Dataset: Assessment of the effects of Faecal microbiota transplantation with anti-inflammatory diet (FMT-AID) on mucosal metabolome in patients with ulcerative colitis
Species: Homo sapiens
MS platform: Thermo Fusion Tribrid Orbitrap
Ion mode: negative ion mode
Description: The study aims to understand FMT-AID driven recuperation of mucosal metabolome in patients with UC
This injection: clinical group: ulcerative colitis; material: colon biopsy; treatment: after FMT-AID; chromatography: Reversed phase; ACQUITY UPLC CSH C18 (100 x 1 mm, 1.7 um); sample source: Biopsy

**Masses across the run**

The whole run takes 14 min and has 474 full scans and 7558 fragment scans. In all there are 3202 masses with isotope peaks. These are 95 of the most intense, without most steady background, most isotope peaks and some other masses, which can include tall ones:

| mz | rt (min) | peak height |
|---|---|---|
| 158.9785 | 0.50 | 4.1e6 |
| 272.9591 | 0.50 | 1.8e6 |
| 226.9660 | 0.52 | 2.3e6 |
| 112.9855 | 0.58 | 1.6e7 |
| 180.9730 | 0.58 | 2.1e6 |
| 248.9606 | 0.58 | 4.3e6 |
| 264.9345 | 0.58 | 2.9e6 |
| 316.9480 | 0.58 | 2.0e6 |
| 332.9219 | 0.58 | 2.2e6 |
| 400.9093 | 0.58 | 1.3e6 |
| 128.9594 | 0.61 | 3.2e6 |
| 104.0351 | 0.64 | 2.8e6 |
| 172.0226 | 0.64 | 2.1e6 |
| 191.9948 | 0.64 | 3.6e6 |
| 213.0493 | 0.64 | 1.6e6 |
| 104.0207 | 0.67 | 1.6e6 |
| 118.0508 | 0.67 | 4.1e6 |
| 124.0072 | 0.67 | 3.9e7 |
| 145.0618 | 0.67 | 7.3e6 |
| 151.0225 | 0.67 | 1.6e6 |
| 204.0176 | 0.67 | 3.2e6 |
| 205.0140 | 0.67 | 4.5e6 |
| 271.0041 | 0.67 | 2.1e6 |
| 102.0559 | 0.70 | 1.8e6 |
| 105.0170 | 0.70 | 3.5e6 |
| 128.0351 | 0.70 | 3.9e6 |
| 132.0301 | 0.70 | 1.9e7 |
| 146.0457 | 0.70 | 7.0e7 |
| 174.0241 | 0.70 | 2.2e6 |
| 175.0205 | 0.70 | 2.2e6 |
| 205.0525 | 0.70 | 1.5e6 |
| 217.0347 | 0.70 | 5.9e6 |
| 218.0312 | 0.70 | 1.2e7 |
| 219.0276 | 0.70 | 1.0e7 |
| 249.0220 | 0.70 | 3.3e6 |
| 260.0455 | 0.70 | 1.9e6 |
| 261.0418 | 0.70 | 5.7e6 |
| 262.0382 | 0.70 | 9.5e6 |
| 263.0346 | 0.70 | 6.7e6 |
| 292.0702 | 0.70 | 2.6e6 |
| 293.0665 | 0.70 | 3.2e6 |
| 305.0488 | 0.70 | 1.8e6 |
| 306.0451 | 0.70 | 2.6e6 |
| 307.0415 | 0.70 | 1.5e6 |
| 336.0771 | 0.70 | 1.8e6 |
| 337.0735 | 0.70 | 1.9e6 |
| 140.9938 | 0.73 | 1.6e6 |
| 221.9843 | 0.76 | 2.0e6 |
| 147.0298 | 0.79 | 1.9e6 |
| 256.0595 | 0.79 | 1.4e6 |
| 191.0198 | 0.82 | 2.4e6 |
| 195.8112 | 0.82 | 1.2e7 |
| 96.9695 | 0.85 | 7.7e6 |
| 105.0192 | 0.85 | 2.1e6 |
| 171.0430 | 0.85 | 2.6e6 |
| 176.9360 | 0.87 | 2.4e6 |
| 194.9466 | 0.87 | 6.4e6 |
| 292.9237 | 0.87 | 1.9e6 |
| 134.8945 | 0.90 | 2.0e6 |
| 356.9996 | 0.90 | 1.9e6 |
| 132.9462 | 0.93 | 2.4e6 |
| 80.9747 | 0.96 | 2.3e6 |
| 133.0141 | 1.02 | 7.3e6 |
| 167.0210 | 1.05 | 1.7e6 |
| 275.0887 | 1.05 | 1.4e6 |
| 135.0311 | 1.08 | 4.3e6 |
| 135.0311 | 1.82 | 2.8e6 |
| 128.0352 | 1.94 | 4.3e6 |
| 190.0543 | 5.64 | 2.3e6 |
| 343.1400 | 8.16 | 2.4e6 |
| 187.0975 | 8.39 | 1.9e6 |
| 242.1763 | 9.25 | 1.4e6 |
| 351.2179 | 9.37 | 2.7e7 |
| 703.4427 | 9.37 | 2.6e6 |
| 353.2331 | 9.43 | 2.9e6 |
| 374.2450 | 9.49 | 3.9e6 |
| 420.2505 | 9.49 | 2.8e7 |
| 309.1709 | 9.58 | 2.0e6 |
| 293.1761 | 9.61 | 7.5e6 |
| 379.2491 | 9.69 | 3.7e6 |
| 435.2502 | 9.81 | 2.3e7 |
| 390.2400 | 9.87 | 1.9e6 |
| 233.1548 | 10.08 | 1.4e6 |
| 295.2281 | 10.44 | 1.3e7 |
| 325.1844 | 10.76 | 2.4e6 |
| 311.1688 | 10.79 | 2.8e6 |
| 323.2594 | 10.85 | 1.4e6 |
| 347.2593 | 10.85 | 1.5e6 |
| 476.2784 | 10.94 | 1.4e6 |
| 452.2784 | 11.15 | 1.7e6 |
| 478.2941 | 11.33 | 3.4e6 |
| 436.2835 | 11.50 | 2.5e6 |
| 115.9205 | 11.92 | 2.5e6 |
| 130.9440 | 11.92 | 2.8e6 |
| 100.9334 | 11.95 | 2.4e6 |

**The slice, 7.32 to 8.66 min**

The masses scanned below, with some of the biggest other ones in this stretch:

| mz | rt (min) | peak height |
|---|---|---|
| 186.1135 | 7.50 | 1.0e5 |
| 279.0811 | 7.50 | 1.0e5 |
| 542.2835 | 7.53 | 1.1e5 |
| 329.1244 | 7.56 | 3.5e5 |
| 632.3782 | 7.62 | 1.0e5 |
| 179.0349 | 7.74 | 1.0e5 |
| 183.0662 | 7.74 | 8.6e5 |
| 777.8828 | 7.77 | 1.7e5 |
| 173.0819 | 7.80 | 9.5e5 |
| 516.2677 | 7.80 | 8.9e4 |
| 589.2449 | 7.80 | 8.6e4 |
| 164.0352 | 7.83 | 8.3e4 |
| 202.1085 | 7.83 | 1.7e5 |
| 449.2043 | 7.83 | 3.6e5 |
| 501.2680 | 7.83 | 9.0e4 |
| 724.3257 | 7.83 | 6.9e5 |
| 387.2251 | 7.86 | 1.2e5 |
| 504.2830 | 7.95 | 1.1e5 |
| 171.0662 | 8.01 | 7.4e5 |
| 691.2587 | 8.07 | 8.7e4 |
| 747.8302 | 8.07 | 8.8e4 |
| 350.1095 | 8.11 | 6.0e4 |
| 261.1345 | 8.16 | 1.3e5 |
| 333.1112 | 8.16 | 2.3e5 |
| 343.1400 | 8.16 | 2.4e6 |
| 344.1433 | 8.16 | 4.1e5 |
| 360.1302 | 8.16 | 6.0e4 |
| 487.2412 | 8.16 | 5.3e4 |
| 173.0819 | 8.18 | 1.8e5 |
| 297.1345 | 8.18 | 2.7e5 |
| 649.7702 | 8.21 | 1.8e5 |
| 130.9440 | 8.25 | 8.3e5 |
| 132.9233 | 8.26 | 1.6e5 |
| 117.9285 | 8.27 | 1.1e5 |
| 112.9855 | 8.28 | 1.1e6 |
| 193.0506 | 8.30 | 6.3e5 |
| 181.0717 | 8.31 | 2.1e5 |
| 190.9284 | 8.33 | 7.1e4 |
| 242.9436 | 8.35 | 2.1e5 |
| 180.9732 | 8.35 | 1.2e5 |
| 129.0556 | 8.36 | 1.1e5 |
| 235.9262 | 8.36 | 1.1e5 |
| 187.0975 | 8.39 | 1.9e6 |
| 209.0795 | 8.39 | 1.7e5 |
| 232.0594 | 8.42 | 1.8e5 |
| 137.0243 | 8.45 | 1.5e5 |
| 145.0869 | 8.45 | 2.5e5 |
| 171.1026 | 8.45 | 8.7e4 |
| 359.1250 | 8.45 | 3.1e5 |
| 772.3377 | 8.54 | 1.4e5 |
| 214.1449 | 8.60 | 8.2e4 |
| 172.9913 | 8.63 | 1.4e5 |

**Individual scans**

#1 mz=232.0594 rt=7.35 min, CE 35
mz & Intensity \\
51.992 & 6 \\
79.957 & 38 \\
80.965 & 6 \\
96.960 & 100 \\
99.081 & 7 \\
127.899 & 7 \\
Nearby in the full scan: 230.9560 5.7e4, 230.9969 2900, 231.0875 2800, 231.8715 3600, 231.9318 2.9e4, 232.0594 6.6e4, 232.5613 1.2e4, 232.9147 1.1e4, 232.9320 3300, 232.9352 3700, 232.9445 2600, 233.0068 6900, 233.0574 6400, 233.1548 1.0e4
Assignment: Likely inorganic or metal-containing ion.

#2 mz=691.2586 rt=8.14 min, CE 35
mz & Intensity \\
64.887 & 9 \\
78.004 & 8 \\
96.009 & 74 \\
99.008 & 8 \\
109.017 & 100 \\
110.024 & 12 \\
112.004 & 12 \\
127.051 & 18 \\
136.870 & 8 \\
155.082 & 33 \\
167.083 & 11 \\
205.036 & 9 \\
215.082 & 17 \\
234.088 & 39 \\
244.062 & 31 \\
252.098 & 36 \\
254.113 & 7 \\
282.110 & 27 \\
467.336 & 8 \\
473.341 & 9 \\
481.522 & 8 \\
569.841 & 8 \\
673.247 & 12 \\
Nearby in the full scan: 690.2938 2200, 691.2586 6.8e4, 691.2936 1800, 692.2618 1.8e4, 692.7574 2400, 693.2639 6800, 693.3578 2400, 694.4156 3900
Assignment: Neutral losses: H2O to 673.247. No confident formula. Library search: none.

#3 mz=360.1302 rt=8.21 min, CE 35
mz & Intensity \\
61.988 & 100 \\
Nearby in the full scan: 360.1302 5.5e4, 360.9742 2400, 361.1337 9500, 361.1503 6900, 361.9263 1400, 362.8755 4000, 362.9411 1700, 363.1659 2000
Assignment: The ion is C15H22NO9-.

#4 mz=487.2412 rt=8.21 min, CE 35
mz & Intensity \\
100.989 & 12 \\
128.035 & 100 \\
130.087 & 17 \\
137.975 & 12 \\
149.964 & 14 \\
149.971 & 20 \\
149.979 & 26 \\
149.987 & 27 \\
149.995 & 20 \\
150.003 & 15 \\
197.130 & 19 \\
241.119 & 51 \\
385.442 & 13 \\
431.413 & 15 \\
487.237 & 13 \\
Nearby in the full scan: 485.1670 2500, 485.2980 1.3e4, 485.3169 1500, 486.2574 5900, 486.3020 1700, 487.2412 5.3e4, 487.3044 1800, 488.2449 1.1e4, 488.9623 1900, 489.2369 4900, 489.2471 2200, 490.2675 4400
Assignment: C21H35N4O9-; most likely C21H36N4O9 as [M-H]-. No structure assigned. This scan alone may not settle the call.

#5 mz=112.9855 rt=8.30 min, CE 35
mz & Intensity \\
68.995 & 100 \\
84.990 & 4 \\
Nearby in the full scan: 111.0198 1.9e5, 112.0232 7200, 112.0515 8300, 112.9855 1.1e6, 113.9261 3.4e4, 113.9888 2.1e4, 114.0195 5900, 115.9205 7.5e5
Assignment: Neutral losses: CO2 to 68.995. [M-H]- of C2HF3O2, probably Trifluoroacetic acid, O=C(O)C(F)(F)F. Class: Carboxylic acids and derivatives.
Ranked candidates for C2HF3O2 [M-H]-:
  Trifluoroacetic acid, O=C(O)C(F)(F)F, p=0.81
  none of these, p=0.19

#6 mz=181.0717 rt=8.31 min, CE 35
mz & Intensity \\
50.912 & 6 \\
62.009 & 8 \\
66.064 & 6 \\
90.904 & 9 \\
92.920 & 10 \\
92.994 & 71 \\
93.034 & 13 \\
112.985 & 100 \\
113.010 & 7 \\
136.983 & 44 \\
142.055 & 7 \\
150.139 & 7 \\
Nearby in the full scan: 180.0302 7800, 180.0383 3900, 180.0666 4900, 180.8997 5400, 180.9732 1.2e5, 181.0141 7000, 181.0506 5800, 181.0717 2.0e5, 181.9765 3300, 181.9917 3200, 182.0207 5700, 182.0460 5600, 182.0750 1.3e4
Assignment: Best ion formula, uncertain: C6H13O6-. Some main peaks are unassigned, so the spectrum may be mixed.

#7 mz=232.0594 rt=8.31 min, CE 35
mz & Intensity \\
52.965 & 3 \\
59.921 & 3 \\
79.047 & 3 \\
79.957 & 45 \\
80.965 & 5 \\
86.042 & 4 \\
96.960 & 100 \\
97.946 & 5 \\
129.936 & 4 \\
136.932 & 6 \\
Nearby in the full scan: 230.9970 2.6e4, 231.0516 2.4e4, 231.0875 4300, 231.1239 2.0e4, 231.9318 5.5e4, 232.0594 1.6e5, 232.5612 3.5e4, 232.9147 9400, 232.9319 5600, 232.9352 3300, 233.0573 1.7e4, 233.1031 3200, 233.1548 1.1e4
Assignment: Likely inorganic or metal-containing ion.

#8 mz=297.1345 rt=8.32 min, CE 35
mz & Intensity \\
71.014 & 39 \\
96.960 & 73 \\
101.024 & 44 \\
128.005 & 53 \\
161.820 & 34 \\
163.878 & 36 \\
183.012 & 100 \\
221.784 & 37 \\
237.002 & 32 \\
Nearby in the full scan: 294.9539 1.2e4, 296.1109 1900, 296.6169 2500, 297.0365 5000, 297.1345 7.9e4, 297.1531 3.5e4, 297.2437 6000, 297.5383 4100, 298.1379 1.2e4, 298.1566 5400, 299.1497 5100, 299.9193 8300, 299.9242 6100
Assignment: The ion is C15H21O6-. This scan alone may not settle the call. Some main peaks are unassigned, so the spectrum may be mixed.

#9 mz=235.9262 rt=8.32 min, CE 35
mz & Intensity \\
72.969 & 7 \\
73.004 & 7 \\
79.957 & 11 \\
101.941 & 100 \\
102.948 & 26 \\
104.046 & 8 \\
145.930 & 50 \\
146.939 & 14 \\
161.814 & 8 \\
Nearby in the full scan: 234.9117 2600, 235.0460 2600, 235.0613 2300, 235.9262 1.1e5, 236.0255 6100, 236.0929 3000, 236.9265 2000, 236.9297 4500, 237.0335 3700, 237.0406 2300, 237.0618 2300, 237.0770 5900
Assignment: Likely inorganic or metal-containing ion.

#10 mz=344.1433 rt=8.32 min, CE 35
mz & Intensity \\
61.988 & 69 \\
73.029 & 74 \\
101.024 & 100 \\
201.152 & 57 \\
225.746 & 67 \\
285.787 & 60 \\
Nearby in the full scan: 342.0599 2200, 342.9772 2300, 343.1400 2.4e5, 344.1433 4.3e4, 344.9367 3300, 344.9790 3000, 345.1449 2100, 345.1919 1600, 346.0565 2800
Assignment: The ion is C16H23O8-. The selected precursor is its M+1 isotope peak.

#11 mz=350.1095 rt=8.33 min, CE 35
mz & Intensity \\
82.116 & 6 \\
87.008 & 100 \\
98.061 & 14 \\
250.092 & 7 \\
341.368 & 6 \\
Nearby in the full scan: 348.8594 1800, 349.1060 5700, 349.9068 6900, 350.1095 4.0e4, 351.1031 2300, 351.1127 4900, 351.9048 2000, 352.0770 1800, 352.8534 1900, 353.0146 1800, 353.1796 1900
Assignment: Fragment formulas: 98.061 C5H8NO-, 87.008 C3H3O3-. C13H20NO10-; most likely C13H21NO10 as [M-H]-. No structure assigned. Class: Organooxygen compounds.
Ranked candidates for C13H21NO10 [M-H]-:
  N-Acetyl-9-O-acetylneuraminic acid, CC(=O)NC1C(O)CC(O)(C(=O)O)OC1C(O)C(O)COC(C)=O, p=0.38
  CC(=O)NC1C(OC(C)=O)CC(O)(C(=O)O)OC1C(O)C(O)CO, p=0.08
  7-O-Acetyl-N-acetylneuraminic acid, CC(=O)NC1C(O)CC(O)(C(=O)O)OC1C(OC(C)=O)C(O)CO, p=0.08
  none of these, p=0.46

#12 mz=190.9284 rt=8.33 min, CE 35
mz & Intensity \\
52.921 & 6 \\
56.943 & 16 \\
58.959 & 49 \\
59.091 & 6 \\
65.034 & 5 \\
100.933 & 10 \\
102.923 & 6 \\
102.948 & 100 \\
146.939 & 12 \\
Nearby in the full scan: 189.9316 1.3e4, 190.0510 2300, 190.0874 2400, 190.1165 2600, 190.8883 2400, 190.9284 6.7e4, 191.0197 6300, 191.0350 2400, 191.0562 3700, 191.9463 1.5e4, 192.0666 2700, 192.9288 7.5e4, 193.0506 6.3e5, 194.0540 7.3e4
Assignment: Likely inorganic or metal-containing ion.

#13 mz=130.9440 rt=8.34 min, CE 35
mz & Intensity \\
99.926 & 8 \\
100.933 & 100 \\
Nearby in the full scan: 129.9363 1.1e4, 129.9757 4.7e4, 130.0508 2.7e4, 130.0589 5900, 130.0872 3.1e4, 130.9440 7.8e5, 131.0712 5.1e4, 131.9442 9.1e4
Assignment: Likely inorganic or metal-containing ion.

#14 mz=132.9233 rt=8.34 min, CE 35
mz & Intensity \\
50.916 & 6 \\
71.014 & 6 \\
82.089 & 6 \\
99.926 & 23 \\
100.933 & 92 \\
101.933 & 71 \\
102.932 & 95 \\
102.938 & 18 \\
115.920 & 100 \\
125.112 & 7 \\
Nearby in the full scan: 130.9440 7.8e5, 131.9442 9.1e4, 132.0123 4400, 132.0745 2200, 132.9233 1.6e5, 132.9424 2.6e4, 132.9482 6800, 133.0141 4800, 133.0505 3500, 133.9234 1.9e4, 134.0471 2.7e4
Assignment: Likely inorganic or metal-containing ion.

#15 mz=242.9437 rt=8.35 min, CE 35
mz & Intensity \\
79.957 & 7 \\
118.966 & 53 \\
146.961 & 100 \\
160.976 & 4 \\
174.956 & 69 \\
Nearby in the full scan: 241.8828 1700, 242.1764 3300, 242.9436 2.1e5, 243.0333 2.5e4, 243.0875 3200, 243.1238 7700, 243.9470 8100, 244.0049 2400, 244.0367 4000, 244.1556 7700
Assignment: Likely inorganic or metal-containing ion. This scan alone may not settle the call.

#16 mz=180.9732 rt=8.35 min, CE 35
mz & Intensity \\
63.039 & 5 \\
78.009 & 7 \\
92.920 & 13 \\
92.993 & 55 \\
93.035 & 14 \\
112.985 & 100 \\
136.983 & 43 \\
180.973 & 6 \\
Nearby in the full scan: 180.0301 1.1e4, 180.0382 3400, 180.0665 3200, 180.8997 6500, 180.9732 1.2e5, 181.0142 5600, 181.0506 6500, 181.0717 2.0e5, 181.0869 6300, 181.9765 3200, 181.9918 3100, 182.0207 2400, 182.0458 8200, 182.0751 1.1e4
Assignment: Neutral losses: CO2 to 136.983. [M-H+HCOONa]- of C2HF3O2; best candidate, uncertain: Trifluoroacetic acid, O=C(O)C(F)(F)F. Another ion of the same compound would help confirm this. The spectrum may be mixed.

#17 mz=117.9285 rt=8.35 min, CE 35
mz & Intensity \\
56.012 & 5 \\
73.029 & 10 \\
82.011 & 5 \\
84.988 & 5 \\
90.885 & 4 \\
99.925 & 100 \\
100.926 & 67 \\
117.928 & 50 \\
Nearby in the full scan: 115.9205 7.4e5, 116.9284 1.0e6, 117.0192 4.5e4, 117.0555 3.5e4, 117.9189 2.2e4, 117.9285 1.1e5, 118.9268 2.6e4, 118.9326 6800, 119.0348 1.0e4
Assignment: Likely inorganic or metal-containing ion.

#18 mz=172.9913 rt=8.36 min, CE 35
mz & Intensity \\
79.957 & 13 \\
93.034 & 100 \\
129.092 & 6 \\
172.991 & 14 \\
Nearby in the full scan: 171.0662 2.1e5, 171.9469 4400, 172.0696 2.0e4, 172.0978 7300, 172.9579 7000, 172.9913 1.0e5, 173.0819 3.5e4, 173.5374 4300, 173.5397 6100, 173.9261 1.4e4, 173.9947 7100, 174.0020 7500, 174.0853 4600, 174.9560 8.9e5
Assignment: Neutral losses: SO3 to 93.034. Tentatively Phenylsulfate, O=S(=O)(O)Oc1ccccc1 or a related isomer (C6H6O4S, [M-H]-).
Ranked candidates for C6H6O4S [M-H]-:
  Phenylsulfate, O=S(=O)(O)Oc1ccccc1, p=0.39
  O-phenolsulfonic acid, O=S(=O)(O)c1ccccc1O, p=0.05
  none of these, p=0.56

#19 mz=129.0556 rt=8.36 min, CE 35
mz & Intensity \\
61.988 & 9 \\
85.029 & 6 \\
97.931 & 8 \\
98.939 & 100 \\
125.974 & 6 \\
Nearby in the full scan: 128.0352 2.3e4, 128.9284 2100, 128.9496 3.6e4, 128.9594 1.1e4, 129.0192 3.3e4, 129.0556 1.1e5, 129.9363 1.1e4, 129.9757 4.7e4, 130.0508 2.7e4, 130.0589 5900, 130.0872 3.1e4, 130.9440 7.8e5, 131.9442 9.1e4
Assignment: Best ion formula, uncertain: C6H9O3-. This scan alone may not settle the call. Some main peaks are unassigned, so the spectrum may be mixed.

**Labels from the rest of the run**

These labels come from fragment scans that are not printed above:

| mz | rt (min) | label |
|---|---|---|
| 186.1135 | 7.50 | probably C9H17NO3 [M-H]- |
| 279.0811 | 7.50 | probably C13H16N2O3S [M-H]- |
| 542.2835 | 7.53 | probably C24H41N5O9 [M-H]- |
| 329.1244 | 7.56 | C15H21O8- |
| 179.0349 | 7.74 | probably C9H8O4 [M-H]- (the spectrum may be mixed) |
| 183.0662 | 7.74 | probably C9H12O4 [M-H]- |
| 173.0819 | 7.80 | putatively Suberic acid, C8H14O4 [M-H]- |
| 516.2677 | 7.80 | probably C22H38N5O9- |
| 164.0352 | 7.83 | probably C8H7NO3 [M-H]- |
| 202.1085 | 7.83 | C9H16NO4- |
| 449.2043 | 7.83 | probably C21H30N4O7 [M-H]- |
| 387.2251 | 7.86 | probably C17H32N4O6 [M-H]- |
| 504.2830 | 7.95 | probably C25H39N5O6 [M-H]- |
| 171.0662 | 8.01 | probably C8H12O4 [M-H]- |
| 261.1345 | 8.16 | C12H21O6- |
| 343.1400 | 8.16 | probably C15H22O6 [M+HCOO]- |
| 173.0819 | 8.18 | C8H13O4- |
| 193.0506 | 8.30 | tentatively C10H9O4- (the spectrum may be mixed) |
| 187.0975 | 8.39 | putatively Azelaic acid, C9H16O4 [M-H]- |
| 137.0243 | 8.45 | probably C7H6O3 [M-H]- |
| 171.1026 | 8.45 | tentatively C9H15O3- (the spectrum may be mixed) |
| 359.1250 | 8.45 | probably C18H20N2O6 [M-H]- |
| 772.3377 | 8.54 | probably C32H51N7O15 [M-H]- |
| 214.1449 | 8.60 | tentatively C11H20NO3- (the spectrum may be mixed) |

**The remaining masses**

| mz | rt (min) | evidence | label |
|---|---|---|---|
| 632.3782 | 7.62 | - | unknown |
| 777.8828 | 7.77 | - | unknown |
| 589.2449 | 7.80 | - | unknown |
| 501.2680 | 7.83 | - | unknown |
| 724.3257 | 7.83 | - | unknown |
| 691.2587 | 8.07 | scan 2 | unknown |
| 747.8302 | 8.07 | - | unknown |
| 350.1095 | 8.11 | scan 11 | probably C13H21NO10 [M-H]- |
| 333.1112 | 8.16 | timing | probably [M+Cl]- of the molecule that gives 343.1400 (C15H22O6) |
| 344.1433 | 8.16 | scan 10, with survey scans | probably an isotope peak of 343.1400 |
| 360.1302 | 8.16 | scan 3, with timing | probably [M+NO3]- of the molecule that gives 343.1400 (C15H22O6) |
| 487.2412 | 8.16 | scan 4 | probably C21H36N4O9 [M-H]- |
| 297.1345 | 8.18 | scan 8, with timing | probably [M-H]- of the molecule that gives 343.1400 (C15H22O6) |
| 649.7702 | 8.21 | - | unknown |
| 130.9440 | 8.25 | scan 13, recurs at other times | probably an inorganic or metal-containing ion (perhaps background, or a peak's tail) |
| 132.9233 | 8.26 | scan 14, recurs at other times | probably an inorganic or metal-containing ion (perhaps background, or a peak's tail) |
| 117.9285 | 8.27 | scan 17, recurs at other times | probably an inorganic or metal-containing ion (perhaps background, or a peak's tail) |
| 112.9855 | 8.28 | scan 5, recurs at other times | likely Trifluoroacetic acid, C2HF3O2 [M-H]-, usually a lab contaminant (perhaps background, or a peak's tail) |
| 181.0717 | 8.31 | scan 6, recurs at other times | tentatively C6H13O6- (the spectrum may be mixed) (perhaps background, or a peak's tail) |
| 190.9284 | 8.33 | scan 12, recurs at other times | probably an inorganic or metal-containing ion (perhaps background, or a peak's tail) |
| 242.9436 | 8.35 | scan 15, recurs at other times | probably an inorganic or metal-containing ion (perhaps background, or a peak's tail) |
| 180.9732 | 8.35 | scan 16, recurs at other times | tentatively Trifluoroacetic acid, C2HF3O2 [M-H+HCOONa]- (the spectrum may be mixed), usually a lab contaminant (perhaps background, or a peak's tail) |
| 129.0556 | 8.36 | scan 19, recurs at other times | tentatively C6H9O3- (the spectrum may be mixed) (perhaps background, or a peak's tail) |
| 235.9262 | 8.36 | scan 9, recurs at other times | probably an inorganic or metal-containing ion (perhaps background, or a peak's tail) |
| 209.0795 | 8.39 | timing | probably [M+Na-2H]- of the molecule that gives 187.0975 (putatively Azelaic acid) |
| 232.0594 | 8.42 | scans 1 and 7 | probably an inorganic or metal-containing ion |
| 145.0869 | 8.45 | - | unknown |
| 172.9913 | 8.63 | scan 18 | tentatively Phenylsulfate or an isomer, C6H6O4S [M-H]- |

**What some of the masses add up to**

- At 8.16 min, 4 masses probably come from one molecule, C15H22O6: 343.1400 [M+HCOO]-, 297.1345 [M-H]-, 333.1112 [M+Cl]- and 360.1302 [M+NO3]-.
- At 8.39 min, 2 masses probably come from one molecule, putatively Azelaic acid (C9H16O4): 187.0975 [M-H]- and 209.0795 [M+Na-2H]-.